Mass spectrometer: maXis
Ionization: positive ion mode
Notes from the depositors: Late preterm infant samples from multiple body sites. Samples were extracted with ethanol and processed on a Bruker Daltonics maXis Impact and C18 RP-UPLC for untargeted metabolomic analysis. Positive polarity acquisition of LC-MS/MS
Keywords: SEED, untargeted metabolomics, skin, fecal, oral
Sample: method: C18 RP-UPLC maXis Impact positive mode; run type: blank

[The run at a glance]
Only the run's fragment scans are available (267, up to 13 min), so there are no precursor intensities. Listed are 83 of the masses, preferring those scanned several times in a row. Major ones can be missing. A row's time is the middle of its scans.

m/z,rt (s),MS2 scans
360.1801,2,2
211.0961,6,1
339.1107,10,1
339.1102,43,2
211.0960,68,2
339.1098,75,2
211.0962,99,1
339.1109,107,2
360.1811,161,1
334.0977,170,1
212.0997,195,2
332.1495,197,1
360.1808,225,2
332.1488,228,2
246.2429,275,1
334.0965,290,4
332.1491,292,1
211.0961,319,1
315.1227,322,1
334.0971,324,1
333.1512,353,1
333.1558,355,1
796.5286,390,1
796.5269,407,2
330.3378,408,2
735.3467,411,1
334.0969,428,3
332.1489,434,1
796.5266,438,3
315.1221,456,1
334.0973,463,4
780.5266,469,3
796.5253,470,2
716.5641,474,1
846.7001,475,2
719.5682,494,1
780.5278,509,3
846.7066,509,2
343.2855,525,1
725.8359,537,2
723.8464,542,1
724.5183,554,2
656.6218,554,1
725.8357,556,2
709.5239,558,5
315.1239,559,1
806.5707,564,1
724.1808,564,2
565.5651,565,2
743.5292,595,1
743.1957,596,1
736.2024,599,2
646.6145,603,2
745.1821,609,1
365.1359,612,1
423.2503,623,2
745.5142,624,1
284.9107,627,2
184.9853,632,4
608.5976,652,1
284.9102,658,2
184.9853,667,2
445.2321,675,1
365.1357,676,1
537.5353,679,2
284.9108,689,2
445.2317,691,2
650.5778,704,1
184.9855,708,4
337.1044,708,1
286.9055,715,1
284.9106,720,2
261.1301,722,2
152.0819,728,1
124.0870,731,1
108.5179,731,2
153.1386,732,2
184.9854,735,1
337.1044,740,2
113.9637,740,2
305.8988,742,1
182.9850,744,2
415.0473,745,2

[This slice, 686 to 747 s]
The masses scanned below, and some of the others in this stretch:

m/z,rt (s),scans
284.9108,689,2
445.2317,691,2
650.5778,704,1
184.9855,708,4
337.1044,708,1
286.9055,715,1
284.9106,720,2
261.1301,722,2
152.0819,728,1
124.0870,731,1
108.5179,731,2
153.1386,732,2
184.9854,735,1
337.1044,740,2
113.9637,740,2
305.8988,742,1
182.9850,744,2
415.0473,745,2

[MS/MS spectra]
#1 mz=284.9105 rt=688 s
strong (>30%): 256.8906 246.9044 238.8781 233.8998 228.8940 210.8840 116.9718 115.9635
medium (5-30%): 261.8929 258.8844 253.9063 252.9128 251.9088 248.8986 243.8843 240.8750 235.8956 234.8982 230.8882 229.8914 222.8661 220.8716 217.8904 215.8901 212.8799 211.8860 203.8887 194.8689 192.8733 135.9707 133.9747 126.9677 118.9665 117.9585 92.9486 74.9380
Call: Reads as inorganic or metal-containing ion.

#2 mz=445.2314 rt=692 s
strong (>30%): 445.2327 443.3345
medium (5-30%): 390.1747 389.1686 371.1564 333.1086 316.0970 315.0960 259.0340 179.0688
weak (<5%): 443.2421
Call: Tentative composition C20H39NaO7P+. Some main peaks are unassigned, so the spectrum may be mixed.

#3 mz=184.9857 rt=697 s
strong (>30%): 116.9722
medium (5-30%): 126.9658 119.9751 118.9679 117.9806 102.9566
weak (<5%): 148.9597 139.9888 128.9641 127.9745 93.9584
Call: Reads as inorganic or metal-containing ion.

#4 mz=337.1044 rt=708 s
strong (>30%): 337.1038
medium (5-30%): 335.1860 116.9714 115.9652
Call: Tentative composition C27H13+. May be an in-source fragment.

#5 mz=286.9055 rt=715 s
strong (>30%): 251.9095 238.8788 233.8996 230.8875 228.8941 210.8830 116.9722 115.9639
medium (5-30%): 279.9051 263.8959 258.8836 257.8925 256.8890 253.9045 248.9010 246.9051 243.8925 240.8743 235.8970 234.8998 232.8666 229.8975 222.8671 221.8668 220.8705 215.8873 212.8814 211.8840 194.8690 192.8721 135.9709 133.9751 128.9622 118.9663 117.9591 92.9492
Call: Reads as inorganic or metal-containing ion.

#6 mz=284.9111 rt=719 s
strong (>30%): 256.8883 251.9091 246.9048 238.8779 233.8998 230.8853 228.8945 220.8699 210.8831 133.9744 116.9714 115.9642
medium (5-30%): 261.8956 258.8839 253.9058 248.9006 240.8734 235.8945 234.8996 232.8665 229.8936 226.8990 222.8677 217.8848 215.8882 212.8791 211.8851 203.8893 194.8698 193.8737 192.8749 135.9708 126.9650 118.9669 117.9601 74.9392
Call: Reads as inorganic or metal-containing ion.

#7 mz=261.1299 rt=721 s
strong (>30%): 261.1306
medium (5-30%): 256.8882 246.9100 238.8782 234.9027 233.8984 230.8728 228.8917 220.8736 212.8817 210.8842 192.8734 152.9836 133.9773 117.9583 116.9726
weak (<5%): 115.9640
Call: Reads as inorganic or metal-containing ion.

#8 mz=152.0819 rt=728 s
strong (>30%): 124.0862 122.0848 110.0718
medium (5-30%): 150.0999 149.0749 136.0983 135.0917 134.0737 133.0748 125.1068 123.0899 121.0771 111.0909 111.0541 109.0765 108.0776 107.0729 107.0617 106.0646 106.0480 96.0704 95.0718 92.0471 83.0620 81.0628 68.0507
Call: Likely formula C7H9N3O ([M+H]+, ion C7H10N3O+).
Chance of each structure for C7H11N3O2 [M+H-H2O]+: 1-Methyl-L-histidine, Cn1cnc(CC(N)C(=O)O)c1 17%; not listed 83%
Annotated peaks: 124.0862 C6H10N3+ loss of CO; 111.0541 C5H7N2O+ loss of C2H3N; 110.0718 C5H8N3+ loss of C2H2O; 109.0765 C6H9N2+ loss of HNCO; 107.0617 C6H7N2+ loss of CH3NO; 83.0620 C4H7N2+ loss of C3H3NO; 68.0507 C4H6N+ loss of C3H4N2O

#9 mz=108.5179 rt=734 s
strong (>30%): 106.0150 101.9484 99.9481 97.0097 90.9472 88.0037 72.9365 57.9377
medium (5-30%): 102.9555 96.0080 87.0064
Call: Reads as inorganic or metal-containing ion. This scan alone may not settle the call.

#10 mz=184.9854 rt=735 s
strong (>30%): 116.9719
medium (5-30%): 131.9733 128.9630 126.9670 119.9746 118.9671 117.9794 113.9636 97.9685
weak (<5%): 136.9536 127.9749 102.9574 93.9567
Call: Reads as inorganic or metal-containing ion.

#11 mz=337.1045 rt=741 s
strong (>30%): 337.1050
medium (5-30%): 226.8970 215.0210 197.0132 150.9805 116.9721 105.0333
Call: Tentative composition C18H18NaO5+. This scan alone may not settle the call.

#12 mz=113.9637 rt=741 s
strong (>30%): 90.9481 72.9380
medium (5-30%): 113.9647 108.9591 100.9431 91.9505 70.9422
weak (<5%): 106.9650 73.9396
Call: Reads as inorganic or metal-containing ion.

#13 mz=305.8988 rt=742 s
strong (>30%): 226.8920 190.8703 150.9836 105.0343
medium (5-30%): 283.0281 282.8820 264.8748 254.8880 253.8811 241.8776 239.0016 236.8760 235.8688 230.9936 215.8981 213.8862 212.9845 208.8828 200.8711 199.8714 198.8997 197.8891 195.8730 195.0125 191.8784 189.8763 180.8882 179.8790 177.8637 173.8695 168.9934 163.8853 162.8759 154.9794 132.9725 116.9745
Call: Reads as inorganic or metal-containing ion. This scan alone may not settle the call.

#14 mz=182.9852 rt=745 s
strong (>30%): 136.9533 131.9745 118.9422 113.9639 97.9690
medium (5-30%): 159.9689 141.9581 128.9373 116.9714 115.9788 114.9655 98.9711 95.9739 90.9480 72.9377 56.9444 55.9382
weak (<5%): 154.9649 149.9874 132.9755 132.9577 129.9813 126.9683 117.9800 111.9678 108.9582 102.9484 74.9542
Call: Reads as inorganic or metal-containing ion.

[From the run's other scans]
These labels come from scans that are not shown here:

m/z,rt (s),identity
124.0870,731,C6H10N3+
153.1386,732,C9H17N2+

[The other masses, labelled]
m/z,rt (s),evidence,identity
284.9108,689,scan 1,probably an inorganic or metal-containing ion
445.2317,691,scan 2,tentatively C20H39NaO7P+ (the spectrum may be mixed)
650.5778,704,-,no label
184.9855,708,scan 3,probably an inorganic or metal-containing ion
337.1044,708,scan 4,tentatively C27H13+
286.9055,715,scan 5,probably an inorganic or metal-containing ion
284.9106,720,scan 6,probably an inorganic or metal-containing ion
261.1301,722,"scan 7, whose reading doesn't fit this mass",no label
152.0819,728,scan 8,probably C7H9N3O [M+H]+
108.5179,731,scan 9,probably an inorganic or metal-containing ion
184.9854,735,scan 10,probably an inorganic or metal-containing ion
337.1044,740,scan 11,tentatively C18H18NaO5+
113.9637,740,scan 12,probably an inorganic or metal-containing ion
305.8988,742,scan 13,probably an inorganic or metal-containing ion
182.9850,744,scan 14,probably an inorganic or metal-containing ion
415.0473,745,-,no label